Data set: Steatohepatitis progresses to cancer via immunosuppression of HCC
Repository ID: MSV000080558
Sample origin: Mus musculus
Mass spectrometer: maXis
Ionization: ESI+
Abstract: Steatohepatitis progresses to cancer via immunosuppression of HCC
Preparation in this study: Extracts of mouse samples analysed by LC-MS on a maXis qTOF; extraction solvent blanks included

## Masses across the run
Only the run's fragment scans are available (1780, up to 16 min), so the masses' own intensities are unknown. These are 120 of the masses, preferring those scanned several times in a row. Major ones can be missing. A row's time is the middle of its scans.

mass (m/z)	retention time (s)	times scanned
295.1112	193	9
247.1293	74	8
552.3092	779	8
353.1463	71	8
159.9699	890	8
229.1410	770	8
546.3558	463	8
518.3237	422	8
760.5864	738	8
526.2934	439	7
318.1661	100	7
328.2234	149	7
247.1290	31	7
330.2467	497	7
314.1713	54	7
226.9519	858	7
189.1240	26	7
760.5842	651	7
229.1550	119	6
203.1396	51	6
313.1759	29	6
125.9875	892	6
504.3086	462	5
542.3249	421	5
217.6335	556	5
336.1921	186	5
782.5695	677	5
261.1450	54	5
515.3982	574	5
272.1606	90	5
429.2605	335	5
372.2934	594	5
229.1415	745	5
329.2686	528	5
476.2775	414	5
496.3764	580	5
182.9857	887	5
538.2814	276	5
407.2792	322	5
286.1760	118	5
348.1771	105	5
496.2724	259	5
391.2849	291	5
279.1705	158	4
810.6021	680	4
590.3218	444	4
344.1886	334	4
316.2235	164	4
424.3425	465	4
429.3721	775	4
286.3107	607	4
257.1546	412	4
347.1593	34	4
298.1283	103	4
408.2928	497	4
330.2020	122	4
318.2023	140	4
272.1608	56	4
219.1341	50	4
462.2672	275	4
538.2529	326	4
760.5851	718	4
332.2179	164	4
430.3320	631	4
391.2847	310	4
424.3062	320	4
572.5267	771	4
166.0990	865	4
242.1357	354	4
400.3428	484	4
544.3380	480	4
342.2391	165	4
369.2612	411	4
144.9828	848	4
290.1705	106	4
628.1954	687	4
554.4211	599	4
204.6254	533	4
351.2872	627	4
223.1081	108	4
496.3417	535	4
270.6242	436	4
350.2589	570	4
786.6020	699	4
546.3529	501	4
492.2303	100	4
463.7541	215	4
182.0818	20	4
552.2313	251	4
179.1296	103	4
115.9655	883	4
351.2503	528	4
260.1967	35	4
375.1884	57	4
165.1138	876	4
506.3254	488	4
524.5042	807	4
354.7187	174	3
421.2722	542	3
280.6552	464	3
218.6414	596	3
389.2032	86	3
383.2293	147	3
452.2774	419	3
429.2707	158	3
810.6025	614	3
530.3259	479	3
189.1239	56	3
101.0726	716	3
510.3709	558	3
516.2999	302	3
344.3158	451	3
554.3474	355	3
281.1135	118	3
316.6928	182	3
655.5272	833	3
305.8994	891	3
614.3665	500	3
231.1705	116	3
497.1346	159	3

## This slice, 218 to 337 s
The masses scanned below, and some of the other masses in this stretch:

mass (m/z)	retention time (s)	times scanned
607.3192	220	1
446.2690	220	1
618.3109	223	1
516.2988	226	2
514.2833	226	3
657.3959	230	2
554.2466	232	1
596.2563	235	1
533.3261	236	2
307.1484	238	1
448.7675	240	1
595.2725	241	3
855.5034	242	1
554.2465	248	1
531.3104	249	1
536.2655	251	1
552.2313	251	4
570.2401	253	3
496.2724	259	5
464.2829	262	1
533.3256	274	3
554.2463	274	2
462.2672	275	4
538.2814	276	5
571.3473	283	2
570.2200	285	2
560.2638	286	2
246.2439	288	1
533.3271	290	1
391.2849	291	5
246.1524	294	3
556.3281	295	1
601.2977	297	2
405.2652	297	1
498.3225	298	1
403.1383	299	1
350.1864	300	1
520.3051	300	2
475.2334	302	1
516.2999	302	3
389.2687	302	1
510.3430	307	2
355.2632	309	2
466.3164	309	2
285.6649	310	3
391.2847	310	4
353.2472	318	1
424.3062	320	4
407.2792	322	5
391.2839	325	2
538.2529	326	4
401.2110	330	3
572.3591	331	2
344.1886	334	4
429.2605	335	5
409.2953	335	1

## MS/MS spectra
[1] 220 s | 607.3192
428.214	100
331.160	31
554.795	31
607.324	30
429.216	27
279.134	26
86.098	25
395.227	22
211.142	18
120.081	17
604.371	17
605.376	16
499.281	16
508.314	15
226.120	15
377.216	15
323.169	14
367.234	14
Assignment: Fragments with one fitting formula: 120.081 C8H10N+.

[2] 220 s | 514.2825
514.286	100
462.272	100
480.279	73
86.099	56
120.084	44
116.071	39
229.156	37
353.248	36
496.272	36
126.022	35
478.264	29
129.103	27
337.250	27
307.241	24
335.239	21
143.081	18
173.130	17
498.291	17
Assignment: Composition C26H44NO7S+; not identified further. A better scan would help confirm this.

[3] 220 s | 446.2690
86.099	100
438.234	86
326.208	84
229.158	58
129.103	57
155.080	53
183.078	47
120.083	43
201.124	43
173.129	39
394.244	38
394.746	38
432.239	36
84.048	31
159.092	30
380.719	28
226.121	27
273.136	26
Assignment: Fragments with one fitting formula: 159.092 C10H11N2+, 129.103 C6H13N2O+.

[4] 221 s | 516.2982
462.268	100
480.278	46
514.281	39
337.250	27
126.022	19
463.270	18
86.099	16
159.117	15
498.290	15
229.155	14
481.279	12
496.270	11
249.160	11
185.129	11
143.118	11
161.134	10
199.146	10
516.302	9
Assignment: C26H46NO7S+; most likely C26H45NO7S as [M+H]+. No structure assigned. (p = 0.71).
Peak assignments:
- 516.302 C26H46NO7S+ precursor
- 498.290 C26H44NO6S+ (loss of H2O)
- 480.278 C26H42NO5S+ (loss of 2 H2O)
- 462.268 C26H40NO4S+ (loss of 3 H2O)
- 161.134 C12H17+
- 159.117 C12H15+
- 126.022 C2H8NO3S+
Ranked candidates for C26H45NO7S [M+H]+:
- 0.14 taurohyocholic acid, CC(CCC(=O)NCCS(=O)(=O)O)C1CCC2C3C(O)C(O)C4CC(O)CCC4(C)C3CCC12C
- 0.10 CC(CCC(=O)NCCS(=O)(=O)O)C1CCC2C3(O)CCC4CC(O)CCC4(C)C3CC(O)C12C
- 0.76 not listed

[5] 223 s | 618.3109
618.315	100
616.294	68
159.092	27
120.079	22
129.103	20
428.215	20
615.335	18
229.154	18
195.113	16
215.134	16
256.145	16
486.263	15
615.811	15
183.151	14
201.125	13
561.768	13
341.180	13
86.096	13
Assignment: Fragments with one fitting formula: 159.092 C10H11N2+, 129.103 C6H13N2O+, 86.096 C5H12N+.

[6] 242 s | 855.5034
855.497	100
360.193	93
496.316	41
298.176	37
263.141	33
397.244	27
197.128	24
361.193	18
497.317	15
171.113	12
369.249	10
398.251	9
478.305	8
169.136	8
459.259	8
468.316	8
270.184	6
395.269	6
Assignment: Tentatively CC(C)C(NC(=O)C(NC(=O)C1CCCN1C(=O)C(N)C(C)O)C(C)C)C(=O)NC(C(=O)N1CCCC1C(=O)N1CCCC1C(=O)NC(Cc1ccccc1)C(=O)O)C(C)C or a related isomer (C43H66N8O10, [M+H]+). (p = 0.59).
Peak assignments:
- 855.497 C43H67N8O10+ precursor
- 298.176 C14H24N3O4+
- 263.141 C14H19N2O3+
- 197.128 C10H17N2O2+
- 171.113 C8H15N2O2+

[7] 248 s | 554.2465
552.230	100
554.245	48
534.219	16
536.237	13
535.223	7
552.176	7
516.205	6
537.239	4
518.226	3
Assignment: Level 4: C26H33FN9O2S+.
Peak assignments:
- 554.245 C26H33FN9O2S+ precursor
- 536.237 C26H31FN9OS+ (loss of H2O)

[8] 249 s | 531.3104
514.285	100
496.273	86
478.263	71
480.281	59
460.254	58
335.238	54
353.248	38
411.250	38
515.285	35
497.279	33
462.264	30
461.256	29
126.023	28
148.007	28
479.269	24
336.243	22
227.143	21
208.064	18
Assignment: C26H47N2O7S+; most likely C26H43NO7S as [M+NH4]+. No structure assigned. (p = 0.92). Class: Steroids and steroid derivatives.
Peak assignments:
- 514.285 C26H44NO7S+ (loss of NH3)
- 496.273 C26H42NO6S+ (loss of H2O + NH3)
- 478.263 C26H40NO5S+ (loss of 2 H2O + NH3)
- 460.254 C26H38NO4S+
- 411.250 C21H35N2O6+
- 227.143 C16H19O+
- 208.064 C7H14NO4S+
- 148.007 C4H6NO3S+
- 126.023 C2H8NO3S+
Ranked candidates for C26H43NO7S [M+NH4]+:
- 0.19 7-oxo-taurodeoxycholate, CC(CCC(=O)NCCS(=O)(=O)O)C1CCC2C3C(=O)CC4CC(O)CCC4(C)C3CC(O)C12C
- 0.81 not listed

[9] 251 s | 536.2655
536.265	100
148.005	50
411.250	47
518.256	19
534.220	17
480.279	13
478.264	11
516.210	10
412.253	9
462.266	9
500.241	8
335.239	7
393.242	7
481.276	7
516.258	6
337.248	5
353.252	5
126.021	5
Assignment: Appears at about the same time as scan 8, and the two masses fit one molecule, C26H43NO7S, as [M+NH4]+ there and [M+Na]+ here. That would make the ion C26H43NNaO7S+.
Peak assignments:
- 536.265 C26H43NNaO7S+ precursor
- 518.256 C26H41NNaO6S+ (loss of H2O)
- 478.264 C26H40NO5S+
- 462.266 C24H41NNaO4S+ (loss of C2H2O3)
- 411.250 C24H36NaO4+
- 353.252 C21H37O2S+
- 148.005 C2H7NNaO3S+
Ranked candidates for C26H43NO7S [M+Na]+:
- 0.43 7-oxo-taurodeoxycholate, CC(CCC(=O)NCCS(=O)(=O)O)C1CCC2C3C(=O)CC4CC(O)CCC4(C)C3CC(O)C12C
- 0.57 not listed

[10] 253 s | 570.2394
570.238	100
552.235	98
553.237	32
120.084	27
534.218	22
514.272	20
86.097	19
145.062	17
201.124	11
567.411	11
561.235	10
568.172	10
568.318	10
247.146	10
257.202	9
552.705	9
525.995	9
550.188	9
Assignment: Neutral losses: 2 H2O to 534.218. Fragments with one fitting formula: 86.097 C5H12N+.

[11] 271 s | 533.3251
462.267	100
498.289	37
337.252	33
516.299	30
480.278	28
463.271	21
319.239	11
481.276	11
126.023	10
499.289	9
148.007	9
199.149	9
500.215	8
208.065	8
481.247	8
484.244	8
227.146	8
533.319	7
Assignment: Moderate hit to Taurocholic acid, CC(CCC(=O)NCCS(=O)(=O)O)C1CCC2C3C(O)CC4CC(O)CCC4(C)C3CC(O)C12C; C26H45NO7S as [M+NH4]+. The formula is firmer than the structure.
Peak assignments:
- 516.299 C26H46NO7S+ (loss of NH3)
- 498.289 C26H44NO6S+ (loss of H2O + NH3)
- 480.278 C26H42NO5S+ (loss of 2 H2O + NH3)
- 319.239 C19H31N2O2+
- 208.065 C7H14NO4S+
- 199.149 C15H19+
- 126.023 C2H8NO3S+

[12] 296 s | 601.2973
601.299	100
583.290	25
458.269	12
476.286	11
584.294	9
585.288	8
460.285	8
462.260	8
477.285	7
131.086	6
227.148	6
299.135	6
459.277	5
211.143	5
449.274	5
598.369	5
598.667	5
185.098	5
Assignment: C28H36F3N10O2+ fits the precursor's mass; [M+H]+ of C28H35F3N10O2. Structure not assigned.
Peak assignments:
- 601.299 C28H36F3N10O2+ precursor
- 583.290 C28H34F3N10O+ (loss of H2O)
- 462.260 C23H31F3N7+
- 299.135 C18H17F2N2+
- 185.098 C10H14FO2+
- 131.086 C10H11+

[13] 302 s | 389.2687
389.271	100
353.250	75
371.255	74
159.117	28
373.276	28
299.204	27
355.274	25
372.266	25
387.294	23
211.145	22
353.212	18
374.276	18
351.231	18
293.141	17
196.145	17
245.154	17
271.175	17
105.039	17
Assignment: Composition C24H37O4+; not identified further. Much of the strong signal is not assigned to this ion.

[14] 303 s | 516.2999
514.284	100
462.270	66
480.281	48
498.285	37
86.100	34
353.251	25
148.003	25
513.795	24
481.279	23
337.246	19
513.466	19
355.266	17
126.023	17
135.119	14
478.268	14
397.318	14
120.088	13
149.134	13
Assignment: Composition C26H46NO7S+; not identified further.

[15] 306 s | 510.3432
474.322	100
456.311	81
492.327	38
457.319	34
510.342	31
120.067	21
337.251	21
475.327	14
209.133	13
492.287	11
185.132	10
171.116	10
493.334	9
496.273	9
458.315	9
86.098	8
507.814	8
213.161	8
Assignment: Composition C28H48NO7+; not identified further. A better scan would help confirm this. (p = 0.92).
Peak assignments:
- 510.342 C28H48NO7+ precursor
- 474.322 C28H44NO5+ (loss of 2 H2O)
- 457.319 C25H45O7+ (loss of C3H3N)
- 456.311 C28H42NO4+ (loss of 3 H2O)
- 209.133 C16H17+
- 120.067 C4H10NO3+

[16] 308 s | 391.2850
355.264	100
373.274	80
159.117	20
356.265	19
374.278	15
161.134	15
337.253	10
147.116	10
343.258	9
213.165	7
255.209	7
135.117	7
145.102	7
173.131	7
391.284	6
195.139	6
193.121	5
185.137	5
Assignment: Composition C24H39O4+; not identified further. (p = 1.00).
Peak assignments:
- 391.284 C24H39O4+ precursor
- 373.274 C24H37O3+ (loss of H2O)
- 355.264 C24H35O2+ (loss of 2 H2O)
- 337.253 C24H33O+ (loss of 3 H2O)
- 213.165 C16H21+
- 195.139 C12H19O2+
- 159.117 C12H15+
- 145.102 C11H13+
- 135.117 C10H15+
Ranked candidates:
- 0.06 3beta-Hydroxy-11-oxo-5beta-cholan-24-oic Acid, CC(CCC(=O)O)C1CCC2C3CCC4CC(O)CCC4(C)C3C(=O)CC12C as [M+H]+
- 0.04 cholic acid, CC(CCC(=O)O)C1CCC2C3C(O)CC4CC(O)CCC4(C)C3CC(O)C12C as [M+H-H2O]+
- 0.04 3a,7k-chenodeoxy-cholic-acid, CC(CCC(=O)O)C1CCC2C3C(=O)CC4CC(O)CCC4(C)C3CCC12C as [M+H]+
- 0.86 not listed

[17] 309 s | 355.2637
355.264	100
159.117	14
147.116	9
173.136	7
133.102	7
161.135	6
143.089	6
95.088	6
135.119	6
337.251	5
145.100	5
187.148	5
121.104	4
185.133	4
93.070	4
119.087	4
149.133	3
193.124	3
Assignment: Composition C24H35O2+; not identified further. May be an in-source fragment.

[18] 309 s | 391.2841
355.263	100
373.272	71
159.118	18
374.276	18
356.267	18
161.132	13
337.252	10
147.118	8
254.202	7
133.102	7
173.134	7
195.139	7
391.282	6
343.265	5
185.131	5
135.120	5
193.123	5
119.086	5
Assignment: Composition C24H39O4+; not identified further. A better scan would help confirm this.

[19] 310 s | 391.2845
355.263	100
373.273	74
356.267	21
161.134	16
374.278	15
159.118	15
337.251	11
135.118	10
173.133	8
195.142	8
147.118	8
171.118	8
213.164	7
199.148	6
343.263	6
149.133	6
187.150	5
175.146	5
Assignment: Composition C24H39O4+; not identified further. A better scan would help confirm this.

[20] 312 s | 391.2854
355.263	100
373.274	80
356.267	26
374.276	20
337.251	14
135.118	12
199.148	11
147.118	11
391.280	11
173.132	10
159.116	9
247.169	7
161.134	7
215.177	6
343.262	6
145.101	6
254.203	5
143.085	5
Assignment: Composition C24H39O4+; not identified further. (p = 1.00).
Peak assignments:
- 373.274 C24H37O3+ (loss of H2O)
- 355.263 C24H35O2+ (loss of 2 H2O)
- 247.169 C16H23O2+
- 199.148 C15H19+
- 173.132 C13H17+
- 161.134 C12H17+
- 147.118 C11H15+
- 143.085 C11H11+
- 135.118 C10H15+
Ranked candidates:
- 0.06 3beta-Hydroxy-11-oxo-5beta-cholan-24-oic Acid, CC(CCC(=O)O)C1CCC2C3CCC4CC(O)CCC4(C)C3C(=O)CC12C as [M+H]+
- 0.04 cholic acid, CC(CCC(=O)O)C1CCC2C3C(O)CC4CC(O)CCC4(C)C3CC(O)C12C as [M+H-H2O]+
- 0.04 3a,7k-chenodeoxy-cholic-acid, CC(CCC(=O)O)C1CCC2C3C(=O)CC4CC(O)CCC4(C)C3CCC12C as [M+H]+
- 0.86 not listed

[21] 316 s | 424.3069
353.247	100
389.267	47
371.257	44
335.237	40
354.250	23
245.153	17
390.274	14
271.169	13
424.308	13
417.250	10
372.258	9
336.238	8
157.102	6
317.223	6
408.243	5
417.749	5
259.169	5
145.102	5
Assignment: [M+NH4]+ of C24H38O5; best candidate, uncertain: 7-Ketodeoxycholic acid, CC(CCC(=O)O)C1CCC2C3C(=O)CC4CC(O)CCC4(C)C3CC(O)C12C.

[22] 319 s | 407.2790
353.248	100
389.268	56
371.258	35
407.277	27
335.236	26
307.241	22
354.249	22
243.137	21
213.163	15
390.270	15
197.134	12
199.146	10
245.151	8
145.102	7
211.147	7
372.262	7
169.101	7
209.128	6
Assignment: Comes out with scan 21, and together they fit one molecule, C24H38O5, as [M+NH4]+ there and [M+H]+ here. The ion is then C24H39O5+.

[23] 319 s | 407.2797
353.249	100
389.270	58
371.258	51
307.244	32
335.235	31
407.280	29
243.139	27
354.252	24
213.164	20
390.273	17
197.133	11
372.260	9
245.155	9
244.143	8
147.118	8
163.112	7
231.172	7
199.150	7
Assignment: Elutes with scan 21, and together they fit one molecule, C24H38O5, as [M+NH4]+ there and [M+H]+ here. From this scan alone: [M+H]+ of C24H38O5; best candidate, uncertain: 3-alpha-7-beta-12-keto, CC(CCC(=O)O)C1CCC2C3C(O)CC4CC(O)CCC4(C)C3CC(=O)C12C. (p = 0.57).
Peak assignments:
- 407.280 C24H39O5+ precursor
- 389.270 C24H37O4+ (loss of H2O)
- 371.258 C24H35O3+ (loss of 2 H2O)
- 353.249 C24H33O2+ (loss of 3 H2O)
- 307.244 C23H31+
- 245.155 C16H21O2+
- 213.164 C16H21+
- 197.133 C15H17+
- 163.112 C11H15O+
Ranked candidates for C24H38O5 [M+H]+:
- 0.57 3-alpha-7-beta-12-keto, CC(CCC(=O)O)C1CCC2C3C(O)CC4CC(O)CCC4(C)C3CC(=O)C12C
- 0.05 3alpha,12beta-Dihydroxy-11-oxo-5beta-cholan-24-oic Acid, CC(CCC(=O)O)C1CCC2C3CCC4CC(O)CCC4(C)C3C(=O)C(O)C12C
- 0.04 CC(CCC(=O)O)C1CC(=O)C2C3CCC4CC(O)CCC4(C)C3CC(O)C12C
- 0.34 not listed

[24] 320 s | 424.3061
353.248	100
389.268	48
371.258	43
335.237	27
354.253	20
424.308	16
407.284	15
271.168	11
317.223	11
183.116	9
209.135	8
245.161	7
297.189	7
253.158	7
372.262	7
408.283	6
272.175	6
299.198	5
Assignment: [M+NH4]+ of C24H38O5; best candidate, uncertain: 7-Ketodeoxycholic acid, CC(CCC(=O)O)C1CCC2C3C(=O)CC4CC(O)CCC4(C)C3CC(O)C12C. (p = 0.63).
Peak assignments:
- 424.308 C24H42NO5+ precursor
- 389.268 C24H37O4+ (loss of H2O + NH3)
- 371.258 C24H35O3+ (loss of 2 H2O + NH3)
- 353.248 C24H33O2+
- 335.237 C24H31O+
Ranked candidates for C24H38O5 [M+NH4]+:
- 0.63 7-Ketodeoxycholic acid, CC(CCC(=O)O)C1CCC2C3C(=O)CC4CC(O)CCC4(C)C3CC(O)C12C
- 0.37 not listed

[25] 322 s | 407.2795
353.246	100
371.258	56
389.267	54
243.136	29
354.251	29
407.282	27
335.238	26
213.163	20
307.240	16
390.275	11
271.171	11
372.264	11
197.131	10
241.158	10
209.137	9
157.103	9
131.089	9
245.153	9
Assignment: Elutes with scan 21, and the two masses fit one molecule, C24H38O5, as [M+NH4]+ there and [M+H]+ here. So this ion is probably C24H39O5+.

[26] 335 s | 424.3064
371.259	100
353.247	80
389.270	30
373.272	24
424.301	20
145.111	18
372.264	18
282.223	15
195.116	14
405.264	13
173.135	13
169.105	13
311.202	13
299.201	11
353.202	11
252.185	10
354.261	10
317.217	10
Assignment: Tentatively 3-alpha-7-beta-12-keto, CC(CCC(=O)O)C1CCC2C3C(O)CC4CC(O)CCC4(C)C3CC(=O)C12C or a related isomer (C24H38O5, [M+NH4]+). (p = 0.56).
Peak assignments:
- 389.270 C24H37O4+ (loss of H2O + NH3)
- 371.259 C24H35O3+ (loss of 2 H2O + NH3)
- 353.247 C24H33O2+
- 311.202 C21H27O2+
Ranked candidates for C24H38O5 [M+NH4]+:
- 0.26 3-alpha-7-beta-12-keto, CC(CCC(=O)O)C1CCC2C3C(O)CC4CC(O)CCC4(C)C3CC(=O)C12C
- 0.17 7-Ketodeoxycholic acid, CC(CCC(=O)O)C1CCC2C3C(=O)CC4CC(O)CCC4(C)C3CC(O)C12C
- 0.04 3beta,7alpha,12alpha-Trihydroxychol-5-en-24-oic Acid, CC(CCC(=O)O)C1CCC2C3C(O)C=C4CC(O)CCC4(C)C3CC(O)C12C
- 0.04 3-Dehydrocholic acid, CC(CCC(=O)O)C1CCC2C3C(O)CC4CC(=O)CCC4(C)C3CC(O)C12C
- 0.49 not listed

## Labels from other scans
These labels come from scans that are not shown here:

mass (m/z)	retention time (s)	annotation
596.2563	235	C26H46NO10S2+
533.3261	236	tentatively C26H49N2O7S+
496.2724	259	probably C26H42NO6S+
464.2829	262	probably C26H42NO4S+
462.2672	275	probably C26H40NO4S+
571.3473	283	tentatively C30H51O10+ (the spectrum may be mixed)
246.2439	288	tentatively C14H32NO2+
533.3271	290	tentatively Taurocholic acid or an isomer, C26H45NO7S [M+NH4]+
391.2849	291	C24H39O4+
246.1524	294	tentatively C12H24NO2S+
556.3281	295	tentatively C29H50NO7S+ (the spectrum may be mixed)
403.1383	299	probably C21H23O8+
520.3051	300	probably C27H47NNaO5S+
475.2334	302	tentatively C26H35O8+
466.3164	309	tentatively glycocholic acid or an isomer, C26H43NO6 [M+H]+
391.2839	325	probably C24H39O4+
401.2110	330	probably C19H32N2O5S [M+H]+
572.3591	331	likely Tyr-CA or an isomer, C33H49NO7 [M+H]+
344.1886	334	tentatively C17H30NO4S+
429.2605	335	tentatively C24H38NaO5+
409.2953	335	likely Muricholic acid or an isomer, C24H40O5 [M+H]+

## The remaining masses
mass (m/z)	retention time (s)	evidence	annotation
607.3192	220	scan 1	unknown
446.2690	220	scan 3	unknown
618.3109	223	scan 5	unknown
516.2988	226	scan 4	probably C26H45NO7S [M+H]+
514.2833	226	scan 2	probably C26H44NO7S+
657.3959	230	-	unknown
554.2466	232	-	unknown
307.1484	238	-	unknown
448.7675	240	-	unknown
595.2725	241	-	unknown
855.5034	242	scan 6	tentatively CC(C)C(NC(=O)C(NC(=O)C1CCCN1C(=O)C(N)C(C)O)C(C)C)C(=O)NC(C(=O)N1CCCC1C(=O)N1CCCC1C(=O)NC(Cc1ccccc1)C(=O)O)C(C)C or an isomer, C43H66N8O10 [M+H]+
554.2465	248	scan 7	C26H33FN9O2S+
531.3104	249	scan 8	probably C26H43NO7S [M+NH4]+
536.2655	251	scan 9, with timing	probably [M+Na]+ of the molecule that gives 531.3104 (C26H43NO7S)
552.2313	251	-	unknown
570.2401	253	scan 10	unknown
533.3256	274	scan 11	tentatively Taurocholic acid or an isomer, C26H45NO7S [M+NH4]+
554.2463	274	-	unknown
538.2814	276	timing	probably [M+Na]+ of the molecule that gives 533.3256 (tentatively Taurocholic acid or an isomer)
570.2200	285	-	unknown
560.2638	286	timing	probably [M+2Na-H]+ of the molecule that gives 533.3271 (tentatively Taurocholic acid or an isomer)
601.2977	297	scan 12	probably C28H35F3N10O2 [M+H]+
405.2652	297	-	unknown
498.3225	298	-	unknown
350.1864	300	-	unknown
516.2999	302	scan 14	probably C26H46NO7S+
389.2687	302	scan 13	probably C24H37O4+ (the spectrum may be mixed)
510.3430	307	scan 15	probably C28H48NO7+
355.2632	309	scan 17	probably C24H35O2+
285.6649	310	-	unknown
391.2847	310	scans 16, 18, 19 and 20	C24H39O4+
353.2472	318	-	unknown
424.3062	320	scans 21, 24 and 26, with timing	tentatively 7-Ketodeoxycholic acid, C24H38O5 [M+NH4]+, though it may just be [M+NH4]+ of the molecule that gives 407.2792 (tentatively 3-alpha-7-beta-12-keto)
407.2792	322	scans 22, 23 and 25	tentatively 3-alpha-7-beta-12-keto, C24H38O5 [M+H]+
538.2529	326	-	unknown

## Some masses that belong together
- At 249 s, 2 masses probably come from one molecule, C26H43NO7S: 531.3104 [M+NH4]+ and 536.2655 [M+Na]+.
- At 274 s, 2 masses probably come from one molecule, tentatively Taurocholic acid or an isomer (C26H45NO7S): 533.3256 [M+NH4]+ and 538.2814 [M+Na]+.
- At 290 s, 2 masses probably come from one molecule, tentatively Taurocholic acid or an isomer (C26H45NO7S): 533.3271 [M+NH4]+ and 560.2638 [M+2Na-H]+.